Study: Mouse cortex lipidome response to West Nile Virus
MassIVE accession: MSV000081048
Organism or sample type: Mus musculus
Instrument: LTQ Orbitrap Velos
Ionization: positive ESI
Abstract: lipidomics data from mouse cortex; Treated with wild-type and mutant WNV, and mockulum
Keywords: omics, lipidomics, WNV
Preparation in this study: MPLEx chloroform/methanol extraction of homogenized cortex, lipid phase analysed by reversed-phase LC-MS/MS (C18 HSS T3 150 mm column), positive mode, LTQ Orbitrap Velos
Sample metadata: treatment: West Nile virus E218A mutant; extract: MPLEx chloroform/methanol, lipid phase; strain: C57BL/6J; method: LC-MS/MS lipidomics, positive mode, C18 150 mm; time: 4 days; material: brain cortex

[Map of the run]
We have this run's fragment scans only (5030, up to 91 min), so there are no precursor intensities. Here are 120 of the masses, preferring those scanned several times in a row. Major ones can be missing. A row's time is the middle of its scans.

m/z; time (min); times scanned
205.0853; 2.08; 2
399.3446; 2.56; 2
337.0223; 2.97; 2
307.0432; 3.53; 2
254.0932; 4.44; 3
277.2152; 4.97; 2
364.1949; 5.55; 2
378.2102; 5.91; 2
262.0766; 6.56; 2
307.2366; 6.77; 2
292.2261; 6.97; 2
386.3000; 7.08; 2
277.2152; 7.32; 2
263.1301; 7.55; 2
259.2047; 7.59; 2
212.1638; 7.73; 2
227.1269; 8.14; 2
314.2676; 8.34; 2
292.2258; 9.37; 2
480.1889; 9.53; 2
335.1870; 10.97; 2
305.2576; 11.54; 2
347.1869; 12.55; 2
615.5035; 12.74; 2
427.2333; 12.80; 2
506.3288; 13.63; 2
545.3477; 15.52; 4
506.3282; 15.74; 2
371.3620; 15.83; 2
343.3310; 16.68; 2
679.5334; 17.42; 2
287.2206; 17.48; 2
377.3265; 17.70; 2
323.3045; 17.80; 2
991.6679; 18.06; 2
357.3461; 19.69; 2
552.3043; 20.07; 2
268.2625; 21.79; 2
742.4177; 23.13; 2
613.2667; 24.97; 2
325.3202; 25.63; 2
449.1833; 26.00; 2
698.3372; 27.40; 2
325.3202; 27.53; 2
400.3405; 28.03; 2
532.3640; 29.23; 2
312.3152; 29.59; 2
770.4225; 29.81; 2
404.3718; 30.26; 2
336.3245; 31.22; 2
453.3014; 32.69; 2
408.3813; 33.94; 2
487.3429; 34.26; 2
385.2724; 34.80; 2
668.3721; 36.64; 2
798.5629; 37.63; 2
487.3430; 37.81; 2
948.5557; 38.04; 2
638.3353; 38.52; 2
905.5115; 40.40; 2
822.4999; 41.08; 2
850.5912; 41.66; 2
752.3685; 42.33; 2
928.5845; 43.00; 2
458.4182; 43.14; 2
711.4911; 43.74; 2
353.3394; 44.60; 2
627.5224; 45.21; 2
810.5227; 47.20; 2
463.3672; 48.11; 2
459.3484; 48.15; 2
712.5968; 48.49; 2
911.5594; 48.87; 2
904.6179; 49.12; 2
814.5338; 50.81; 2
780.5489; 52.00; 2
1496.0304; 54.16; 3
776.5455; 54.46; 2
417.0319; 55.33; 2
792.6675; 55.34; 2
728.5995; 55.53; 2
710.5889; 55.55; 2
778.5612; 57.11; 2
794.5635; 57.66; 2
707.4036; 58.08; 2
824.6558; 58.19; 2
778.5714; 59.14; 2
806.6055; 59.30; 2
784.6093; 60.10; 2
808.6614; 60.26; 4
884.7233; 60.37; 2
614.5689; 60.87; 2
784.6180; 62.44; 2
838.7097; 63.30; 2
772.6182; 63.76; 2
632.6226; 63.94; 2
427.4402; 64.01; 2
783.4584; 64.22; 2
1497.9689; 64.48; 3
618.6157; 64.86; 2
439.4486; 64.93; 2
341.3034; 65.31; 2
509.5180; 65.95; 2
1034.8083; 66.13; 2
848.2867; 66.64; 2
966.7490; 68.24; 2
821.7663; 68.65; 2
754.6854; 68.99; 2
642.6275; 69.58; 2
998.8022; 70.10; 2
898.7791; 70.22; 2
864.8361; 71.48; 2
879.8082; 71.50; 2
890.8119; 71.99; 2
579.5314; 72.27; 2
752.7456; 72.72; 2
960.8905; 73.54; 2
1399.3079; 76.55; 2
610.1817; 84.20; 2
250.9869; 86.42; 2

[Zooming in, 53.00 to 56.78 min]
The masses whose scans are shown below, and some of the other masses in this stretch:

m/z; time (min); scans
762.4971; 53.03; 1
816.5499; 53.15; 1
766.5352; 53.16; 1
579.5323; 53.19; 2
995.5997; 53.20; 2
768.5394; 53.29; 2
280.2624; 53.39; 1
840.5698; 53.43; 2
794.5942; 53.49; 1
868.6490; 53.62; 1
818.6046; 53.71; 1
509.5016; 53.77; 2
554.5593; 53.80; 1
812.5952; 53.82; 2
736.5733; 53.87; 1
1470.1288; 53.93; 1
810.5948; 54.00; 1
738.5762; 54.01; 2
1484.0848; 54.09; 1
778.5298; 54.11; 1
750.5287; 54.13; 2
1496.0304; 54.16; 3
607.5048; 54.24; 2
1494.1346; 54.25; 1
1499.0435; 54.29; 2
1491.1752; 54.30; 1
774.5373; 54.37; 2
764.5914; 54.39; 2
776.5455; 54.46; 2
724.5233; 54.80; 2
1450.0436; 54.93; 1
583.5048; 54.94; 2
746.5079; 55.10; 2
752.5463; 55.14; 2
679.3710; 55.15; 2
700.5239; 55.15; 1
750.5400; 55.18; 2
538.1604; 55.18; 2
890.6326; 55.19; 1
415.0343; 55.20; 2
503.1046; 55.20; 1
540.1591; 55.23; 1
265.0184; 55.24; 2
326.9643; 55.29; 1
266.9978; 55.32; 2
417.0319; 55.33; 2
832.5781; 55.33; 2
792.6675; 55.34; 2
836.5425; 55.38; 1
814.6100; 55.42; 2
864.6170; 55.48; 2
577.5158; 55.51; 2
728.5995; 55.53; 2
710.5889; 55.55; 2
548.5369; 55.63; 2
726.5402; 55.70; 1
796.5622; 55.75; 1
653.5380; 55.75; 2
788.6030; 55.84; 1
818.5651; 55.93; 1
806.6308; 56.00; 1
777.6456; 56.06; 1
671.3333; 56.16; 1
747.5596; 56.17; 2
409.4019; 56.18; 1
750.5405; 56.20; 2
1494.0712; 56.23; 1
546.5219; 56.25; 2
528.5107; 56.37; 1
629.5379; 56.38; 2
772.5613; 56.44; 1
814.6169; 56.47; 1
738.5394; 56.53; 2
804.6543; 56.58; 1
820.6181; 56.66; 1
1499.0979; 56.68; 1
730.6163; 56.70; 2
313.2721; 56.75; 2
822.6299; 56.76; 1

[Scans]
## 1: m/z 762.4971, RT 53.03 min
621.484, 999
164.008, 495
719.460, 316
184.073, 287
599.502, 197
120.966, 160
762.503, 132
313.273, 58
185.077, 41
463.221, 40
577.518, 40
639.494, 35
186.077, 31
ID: Ion formula C41H74NNaO8P+; adduct and structure open. (p = 0.94).
Assigned peaks:
  762.503: C41H74NNaO8P+ (precursor)
  719.460: C39H69NaO8P+ (loss of C2H5N)
  621.484: C39H66NaO4+
  313.273: C19H37O3+
  164.008: C2H8NNaO4P+

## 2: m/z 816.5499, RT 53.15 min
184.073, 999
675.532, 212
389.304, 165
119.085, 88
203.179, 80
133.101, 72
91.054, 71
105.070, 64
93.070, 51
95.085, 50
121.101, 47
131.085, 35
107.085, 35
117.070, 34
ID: Ion formula C47H79NO8P+; adduct and structure open. (p = 1.00). Class: Glycerophospholipids.
Assigned peaks:
  389.304: C25H41O3+
  203.179: C15H23+
  184.073: C5H15NO4P+
  133.101: C10H13+
  121.101: C9H13+
  119.085: C9H11+
  105.070: C8H9+
  95.085: C7H11+
  93.070: C7H9+
  91.054: C7H7+

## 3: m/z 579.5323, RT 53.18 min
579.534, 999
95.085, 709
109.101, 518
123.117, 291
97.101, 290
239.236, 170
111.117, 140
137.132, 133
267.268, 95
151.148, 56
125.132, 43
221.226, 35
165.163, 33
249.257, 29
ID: Ion formula C37H71O4+; adduct and structure open. (p = 1.00).
Assigned peaks:
  579.534: C37H71O4+ (precursor)
  267.268: C18H35O+
  249.257: C18H33+
  239.236: C16H31O+
  221.226: C16H29+
  165.163: C12H21+
  151.148: C11H19+
  137.132: C10H17+
  125.132: C9H17+
  123.117: C9H15+
  111.117: C8H15+
  109.101: C8H13+
  97.101: C7H13+
  95.085: C7H11+

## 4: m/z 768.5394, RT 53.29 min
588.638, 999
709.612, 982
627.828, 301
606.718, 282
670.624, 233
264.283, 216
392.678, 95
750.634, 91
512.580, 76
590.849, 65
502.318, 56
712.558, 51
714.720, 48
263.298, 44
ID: Best ion formula, uncertain: C43H77NO8P+. The selected precursor is its M+2 isotope peak.

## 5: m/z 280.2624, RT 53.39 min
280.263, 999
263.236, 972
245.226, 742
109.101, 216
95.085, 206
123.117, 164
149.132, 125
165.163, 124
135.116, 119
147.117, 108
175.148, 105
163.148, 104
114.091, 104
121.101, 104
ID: Probably FA 18:2 amide, C18H33NO, as [M+H]+. (p = 0.71).
Assigned peaks:
  280.263: C18H34NO+ (precursor)
  263.236: C18H31O+ (loss of NH3)
  245.226: C18H29+ (loss of H2O + NH3)
  165.163: C12H21+
  163.148: C12H19+
  149.132: C11H17+
  147.117: C11H15+
  135.116: C10H15+
  123.117: C9H15+
  121.101: C9H13+
  114.091: C6H12NO+
  109.101: C8H13+
  95.085: C7H11+

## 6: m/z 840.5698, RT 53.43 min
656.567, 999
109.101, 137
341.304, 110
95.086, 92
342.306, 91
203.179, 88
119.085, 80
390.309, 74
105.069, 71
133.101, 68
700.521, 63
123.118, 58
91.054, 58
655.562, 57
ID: Ion formula C46H83NO10P+; adduct and structure open. (p = 0.95). Class: Glycerophospholipids.
Assigned peaks:
  655.562: C43H75O4+
  341.304: C21H41O3+
  203.179: C15H23+
  133.101: C10H13+
  119.085: C9H11+
  109.101: C8H13+
  105.069: C8H9+
  95.086: C7H11+
  91.054: C7H7+

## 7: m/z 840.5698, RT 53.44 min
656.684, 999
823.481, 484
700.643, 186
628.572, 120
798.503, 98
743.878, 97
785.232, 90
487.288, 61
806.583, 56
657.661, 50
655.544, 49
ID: Best ion formula, uncertain: C46H83NO10P+. Much of the strong signal is not assigned to this ion.

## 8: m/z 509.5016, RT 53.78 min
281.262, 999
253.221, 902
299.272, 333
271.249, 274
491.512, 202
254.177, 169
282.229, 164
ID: Ion formula C32H65N2O2+; adduct and structure open. This scan alone may not settle the call.

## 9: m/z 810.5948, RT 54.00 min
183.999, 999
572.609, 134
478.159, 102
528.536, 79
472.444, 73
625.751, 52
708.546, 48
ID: Best ion formula, uncertain: C46H85NO8P+. This scan alone may not settle the call.

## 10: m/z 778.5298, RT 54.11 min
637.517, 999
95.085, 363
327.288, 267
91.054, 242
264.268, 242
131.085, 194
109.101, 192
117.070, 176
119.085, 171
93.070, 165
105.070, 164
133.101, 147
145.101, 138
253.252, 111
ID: Best ion formula, uncertain: C44H77NO8P+.
Assigned peaks:
  637.517: C42H69O4+
  327.288: C20H39O3+
  264.268: C18H34N+
  253.252: C17H33O+
  145.101: C11H13+
  133.101: C10H13+
  131.085: C10H11+
  119.085: C9H11+
  117.070: C9H9+
  109.101: C8H13+
  105.070: C8H9+
  95.085: C7H11+
  93.070: C7H9+
  91.054: C7H7+

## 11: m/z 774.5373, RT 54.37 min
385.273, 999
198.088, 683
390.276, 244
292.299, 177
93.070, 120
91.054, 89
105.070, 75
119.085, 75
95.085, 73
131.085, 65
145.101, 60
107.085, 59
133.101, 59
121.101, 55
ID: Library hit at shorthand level: PE O-40:8 | C45H76NO7P | [M+H]+. Sum composition; the individual chains are not resolved. Compound class: ether phosphatidylethanolamine.
Assigned peaks:
  390.276: C20H41NO4P+
  385.273: C25H37O3+
  292.299: C20H38N+
  198.088: C6H17NO4P+
  145.101: C11H13+
  133.101: C10H13+
  131.085: C10H11+
  121.101: C9H13+
  119.085: C9H11+
  107.085: C8H11+
  105.070: C8H9+
  95.085: C7H11+
  93.070: C7H9+
  91.054: C7H7+

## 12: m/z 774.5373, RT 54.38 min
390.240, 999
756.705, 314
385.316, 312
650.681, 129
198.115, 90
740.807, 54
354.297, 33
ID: Ion formula C45H77NO7P+; adduct and structure open. (p = 0.98) Class: Glycerophospholipids. This scan alone may not settle the call.

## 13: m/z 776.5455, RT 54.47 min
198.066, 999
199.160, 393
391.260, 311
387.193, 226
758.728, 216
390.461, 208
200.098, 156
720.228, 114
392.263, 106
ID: Best ion formula, uncertain: C45H77NO7P+. The selected precursor is its M+2 isotope peak.

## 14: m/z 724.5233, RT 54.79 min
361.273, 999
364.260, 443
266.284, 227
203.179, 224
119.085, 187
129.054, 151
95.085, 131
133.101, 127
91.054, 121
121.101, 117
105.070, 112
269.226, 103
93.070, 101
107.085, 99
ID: Ion formula C41H75NO7P+; adduct and structure open. (p = 1.00).
Assigned peaks:
  364.260: C18H39NO4P+
  361.273: C23H37O3+
  269.226: C20H29+
  266.284: C18H36N+
  203.179: C15H23+
  133.101: C10H13+
  129.054: C6H9O3+
  121.101: C9H13+
  119.085: C9H11+
  107.085: C8H11+
  105.070: C8H9+
  95.085: C7H11+
  93.070: C7H9+
  91.054: C7H7+

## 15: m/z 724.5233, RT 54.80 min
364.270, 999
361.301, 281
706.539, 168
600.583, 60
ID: Best ion formula, uncertain: C41H75NO7P+.

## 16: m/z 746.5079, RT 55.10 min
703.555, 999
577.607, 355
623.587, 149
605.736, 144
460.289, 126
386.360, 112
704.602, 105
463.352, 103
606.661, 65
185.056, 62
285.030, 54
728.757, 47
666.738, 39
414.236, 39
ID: Best ion formula, uncertain: C41H74NNaO7P+. This scan alone may not settle the call. Much of the strong signal is not assigned to this ion.

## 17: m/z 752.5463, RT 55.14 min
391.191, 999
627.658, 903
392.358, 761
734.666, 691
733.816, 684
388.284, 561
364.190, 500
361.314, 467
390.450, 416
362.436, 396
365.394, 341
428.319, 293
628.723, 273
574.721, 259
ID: Best ion formula, uncertain: C43H77NO7P+. The selected precursor is its M+2 isotope peak.

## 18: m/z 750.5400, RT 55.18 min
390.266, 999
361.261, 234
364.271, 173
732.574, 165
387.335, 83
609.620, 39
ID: Ion formula C43H77NO7P+; adduct and structure open. (p = 0.97). Class: Glycerophospholipids. This scan alone may not settle the call.
Assigned peaks:
  361.261: C22H35NO3+•

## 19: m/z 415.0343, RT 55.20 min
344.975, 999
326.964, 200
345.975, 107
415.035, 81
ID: Likely inorganic or metal-containing ion. (p = 0.80)

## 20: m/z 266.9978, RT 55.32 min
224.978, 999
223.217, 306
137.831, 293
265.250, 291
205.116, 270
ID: Likely inorganic or metal-containing ion. This scan alone may not settle the call. (p = 0.78)

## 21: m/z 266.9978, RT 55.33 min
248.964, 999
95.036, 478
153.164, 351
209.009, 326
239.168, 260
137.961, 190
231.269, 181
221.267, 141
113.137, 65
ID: Likely inorganic or metal-containing ion. This scan alone may not settle the call. (p = 0.78)

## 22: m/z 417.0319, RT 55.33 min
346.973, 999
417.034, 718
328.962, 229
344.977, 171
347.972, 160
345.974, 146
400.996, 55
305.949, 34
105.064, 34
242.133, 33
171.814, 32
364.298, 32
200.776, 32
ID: Likely inorganic or metal-containing ion. (p = 0.80)

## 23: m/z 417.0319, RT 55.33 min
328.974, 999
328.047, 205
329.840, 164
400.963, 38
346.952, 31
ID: Likely inorganic or metal-containing ion. (p = 0.80)

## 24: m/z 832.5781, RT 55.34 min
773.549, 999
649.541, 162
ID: Best ion formula, uncertain: C46H84NNaO8P+. (p = 0.72). Class: Glycerophospholipids. This scan alone may not settle the call.
Assigned peaks:
  773.549: C46H78O7P+

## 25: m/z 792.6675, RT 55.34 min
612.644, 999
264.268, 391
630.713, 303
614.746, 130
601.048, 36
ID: Best ion formula, uncertain: C48H90NO7+. (p = 0.80).
Assigned peaks:
  612.644: C43H82N+
  264.268: C18H34N+

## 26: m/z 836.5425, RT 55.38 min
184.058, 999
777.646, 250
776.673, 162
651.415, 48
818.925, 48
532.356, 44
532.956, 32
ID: Best ion formula, uncertain: C46H79NO10P+. This scan alone may not settle the call. (p = 0.67).
Assigned peaks:
  532.356: C31H51NO4P+

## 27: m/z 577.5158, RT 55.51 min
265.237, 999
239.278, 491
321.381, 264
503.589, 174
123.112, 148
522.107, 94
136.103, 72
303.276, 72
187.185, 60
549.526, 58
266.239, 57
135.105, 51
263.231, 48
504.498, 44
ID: Ion formula C37H69O4+; adduct and structure open. This scan alone may not settle the call.

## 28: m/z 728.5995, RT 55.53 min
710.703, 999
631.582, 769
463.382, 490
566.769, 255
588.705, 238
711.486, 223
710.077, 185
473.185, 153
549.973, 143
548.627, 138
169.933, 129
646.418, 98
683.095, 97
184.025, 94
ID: Ion formula C42H82NO8+; adduct and structure open. This scan alone may not settle the call. Much of the strong signal is not assigned to this ion.

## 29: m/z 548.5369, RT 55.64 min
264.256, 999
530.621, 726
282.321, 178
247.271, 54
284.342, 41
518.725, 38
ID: Ion formula C36H70NO2+; adduct and structure open. This scan alone may not settle the call. Much of the strong signal is not assigned to this ion.

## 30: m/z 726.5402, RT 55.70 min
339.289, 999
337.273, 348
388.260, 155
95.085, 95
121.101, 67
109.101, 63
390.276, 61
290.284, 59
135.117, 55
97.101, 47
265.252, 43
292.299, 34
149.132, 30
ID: C41H77NO7P+; most likely C41H76NO7P as [M+H]+. No structure assigned. (p = 0.94). Class: Glycerophospholipids.
Assigned peaks:
  390.276: C20H41NO4P+
  388.260: C20H39NO4P+
  339.289: C21H39O3+
  337.273: C21H37O3+
  290.284: C20H36N+
  265.252: C18H33O+
  135.117: C10H15+
  121.101: C9H13+
  109.101: C8H13+
  97.101: C7H13+
  95.085: C7H11+

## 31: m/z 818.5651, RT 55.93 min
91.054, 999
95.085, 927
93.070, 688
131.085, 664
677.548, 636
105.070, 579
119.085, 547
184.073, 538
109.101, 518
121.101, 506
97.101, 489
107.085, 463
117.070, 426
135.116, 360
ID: Ion formula C47H81NO8P+; adduct and structure open. (p = 1.00).
Assigned peaks:
  677.548: C45H73O4+
  184.073: C5H15NO4P+
  135.116: C10H15+
  131.085: C10H11+
  121.101: C9H13+
  119.085: C9H11+
  117.070: C9H9+
  109.101: C8H13+
  107.085: C8H11+
  105.070: C8H9+
  97.101: C7H13+
  95.085: C7H11+
  93.070: C7H9+
  91.054: C7H7+

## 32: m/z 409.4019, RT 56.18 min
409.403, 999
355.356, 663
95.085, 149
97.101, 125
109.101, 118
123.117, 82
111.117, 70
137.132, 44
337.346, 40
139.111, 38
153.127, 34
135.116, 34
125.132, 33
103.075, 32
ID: Best formula C27H52O2 as [M+H]+; not identified further.
Assigned peaks:
  409.403: C27H53O2+ (precursor)
  355.356: C23H47O2+ (loss of C4H6)
  337.346: C23H45O+ (loss of C4H8O)
  153.127: C10H17O+
  139.111: C9H15O+
  137.132: C10H17+
  135.116: C10H15+
  125.132: C9H17+
  123.117: C9H15+
  111.117: C8H15+
  109.101: C8H13+
  103.075: C5H11O2+
  97.101: C7H13+
  95.085: C7H11+

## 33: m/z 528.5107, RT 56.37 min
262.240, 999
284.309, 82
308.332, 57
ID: Best ion formula, uncertain: C36H66NO+. This ion alone may not settle the call. Much of the strong signal is not assigned to this ion.

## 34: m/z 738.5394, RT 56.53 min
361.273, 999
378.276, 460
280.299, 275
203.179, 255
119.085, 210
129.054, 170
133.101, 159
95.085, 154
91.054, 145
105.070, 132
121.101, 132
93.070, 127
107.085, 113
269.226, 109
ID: Ion formula C42H77NO7P+; adduct and structure open. (p = 1.00).
Assigned peaks:
  378.276: C19H41NO4P+
  361.273: C23H37O3+
  280.299: C19H38N+
  269.226: C20H29+
  203.179: C15H23+
  133.101: C10H13+
  129.054: C6H9O3+
  121.101: C9H13+
  119.085: C9H11+
  107.085: C8H11+
  105.070: C8H9+
  95.085: C7H11+
  93.070: C7H9+
  91.054: C7H7+

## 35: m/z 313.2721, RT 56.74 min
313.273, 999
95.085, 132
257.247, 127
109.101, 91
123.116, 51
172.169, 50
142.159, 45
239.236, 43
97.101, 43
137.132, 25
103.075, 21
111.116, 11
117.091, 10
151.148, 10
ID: Probably MG 16:0, C19H38O4, as [M+H-H2O]+. (p = 0.73).
Assigned peaks:
  313.273: C19H37O3+ (precursor)
  257.247: C16H33O2+ (loss of C3H4O)
  239.236: C16H31O+ (loss of C3H6O2)
  151.148: C11H19+
  137.132: C10H17+
  123.116: C9H15+
  117.091: C6H13O2+
  111.116: C8H15+
  109.101: C8H13+
  103.075: C5H11O2+
  97.101: C7H13+
  95.085: C7H11+

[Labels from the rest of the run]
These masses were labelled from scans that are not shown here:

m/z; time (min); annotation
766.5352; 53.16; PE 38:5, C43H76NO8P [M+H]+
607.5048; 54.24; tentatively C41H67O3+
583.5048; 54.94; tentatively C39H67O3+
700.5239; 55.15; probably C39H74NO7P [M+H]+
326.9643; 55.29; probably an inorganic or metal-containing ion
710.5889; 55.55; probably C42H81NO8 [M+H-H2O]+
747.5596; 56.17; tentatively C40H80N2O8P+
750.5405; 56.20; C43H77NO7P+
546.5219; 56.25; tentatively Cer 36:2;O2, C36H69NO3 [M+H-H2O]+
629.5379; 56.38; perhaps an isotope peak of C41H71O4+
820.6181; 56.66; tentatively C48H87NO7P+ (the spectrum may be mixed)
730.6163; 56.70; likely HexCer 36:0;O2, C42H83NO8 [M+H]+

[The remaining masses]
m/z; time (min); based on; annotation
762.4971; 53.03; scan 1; C41H74NNaO8P+
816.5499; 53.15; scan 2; C47H79NO8P+
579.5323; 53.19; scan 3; C37H71O4+
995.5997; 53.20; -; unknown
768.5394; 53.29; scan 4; perhaps an isotope peak of C43H77NO8P+
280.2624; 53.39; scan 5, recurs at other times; likely FA 18:2 amide, C18H33NO [M+H]+ (perhaps background, or a peak's tail)
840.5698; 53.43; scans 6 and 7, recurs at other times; C46H83NO10P+ (perhaps background, or a peak's tail)
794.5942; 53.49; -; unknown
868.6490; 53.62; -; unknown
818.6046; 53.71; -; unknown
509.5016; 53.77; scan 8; probably C32H65N2O2+
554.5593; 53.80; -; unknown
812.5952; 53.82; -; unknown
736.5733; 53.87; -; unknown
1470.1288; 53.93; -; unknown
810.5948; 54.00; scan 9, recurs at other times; tentatively C46H85NO8P+ (perhaps background, or a peak's tail)
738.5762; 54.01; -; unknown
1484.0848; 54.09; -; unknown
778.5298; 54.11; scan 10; tentatively C44H77NO8P+
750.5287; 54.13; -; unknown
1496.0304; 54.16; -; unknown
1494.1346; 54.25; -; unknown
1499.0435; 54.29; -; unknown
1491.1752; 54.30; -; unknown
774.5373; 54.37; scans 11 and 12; putatively PE O-40:8, C45H76NO7P [M+H]+
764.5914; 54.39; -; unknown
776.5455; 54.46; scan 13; perhaps an isotope peak of C45H77NO7P+
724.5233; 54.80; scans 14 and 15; C41H75NO7P+
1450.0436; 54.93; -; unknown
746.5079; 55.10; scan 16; tentatively C41H74NNaO7P+ (the spectrum may be mixed)
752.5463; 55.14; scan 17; perhaps an isotope peak of C43H77NO7P+
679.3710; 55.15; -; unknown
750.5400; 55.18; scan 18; probably C43H77NO7P+
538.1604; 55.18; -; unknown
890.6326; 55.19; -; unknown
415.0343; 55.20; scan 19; probably an inorganic or metal-containing ion
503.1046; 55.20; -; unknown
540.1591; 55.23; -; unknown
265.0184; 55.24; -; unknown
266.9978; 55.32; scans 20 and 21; probably an inorganic or metal-containing ion
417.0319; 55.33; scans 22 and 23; probably an inorganic or metal-containing ion
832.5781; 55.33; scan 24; tentatively C46H84NNaO8P+
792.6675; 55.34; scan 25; tentatively C48H90NO7+
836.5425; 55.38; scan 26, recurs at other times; tentatively C46H79NO10P+ (perhaps background, or a peak's tail)
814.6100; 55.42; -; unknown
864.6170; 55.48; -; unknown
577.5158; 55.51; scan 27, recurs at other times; probably C37H69O4+ (perhaps background, or a peak's tail)
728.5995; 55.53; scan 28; probably C42H82NO8+ (the spectrum may be mixed)
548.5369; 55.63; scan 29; probably C36H70NO2+ (the spectrum may be mixed)
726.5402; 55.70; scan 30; probably C41H76NO7P [M+H]+
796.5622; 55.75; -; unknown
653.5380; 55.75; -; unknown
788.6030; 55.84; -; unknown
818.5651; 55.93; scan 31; C47H81NO8P+
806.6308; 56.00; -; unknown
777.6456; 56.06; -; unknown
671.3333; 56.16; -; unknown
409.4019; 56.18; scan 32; probably C27H52O2 [M+H]+
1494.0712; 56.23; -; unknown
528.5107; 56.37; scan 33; tentatively C36H66NO+ (the spectrum may be mixed)
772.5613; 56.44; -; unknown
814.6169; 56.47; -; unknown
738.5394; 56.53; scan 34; C42H77NO7P+
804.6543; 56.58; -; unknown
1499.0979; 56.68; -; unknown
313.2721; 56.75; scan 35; likely MG 16:0, C19H38O4 [M+H-H2O]+
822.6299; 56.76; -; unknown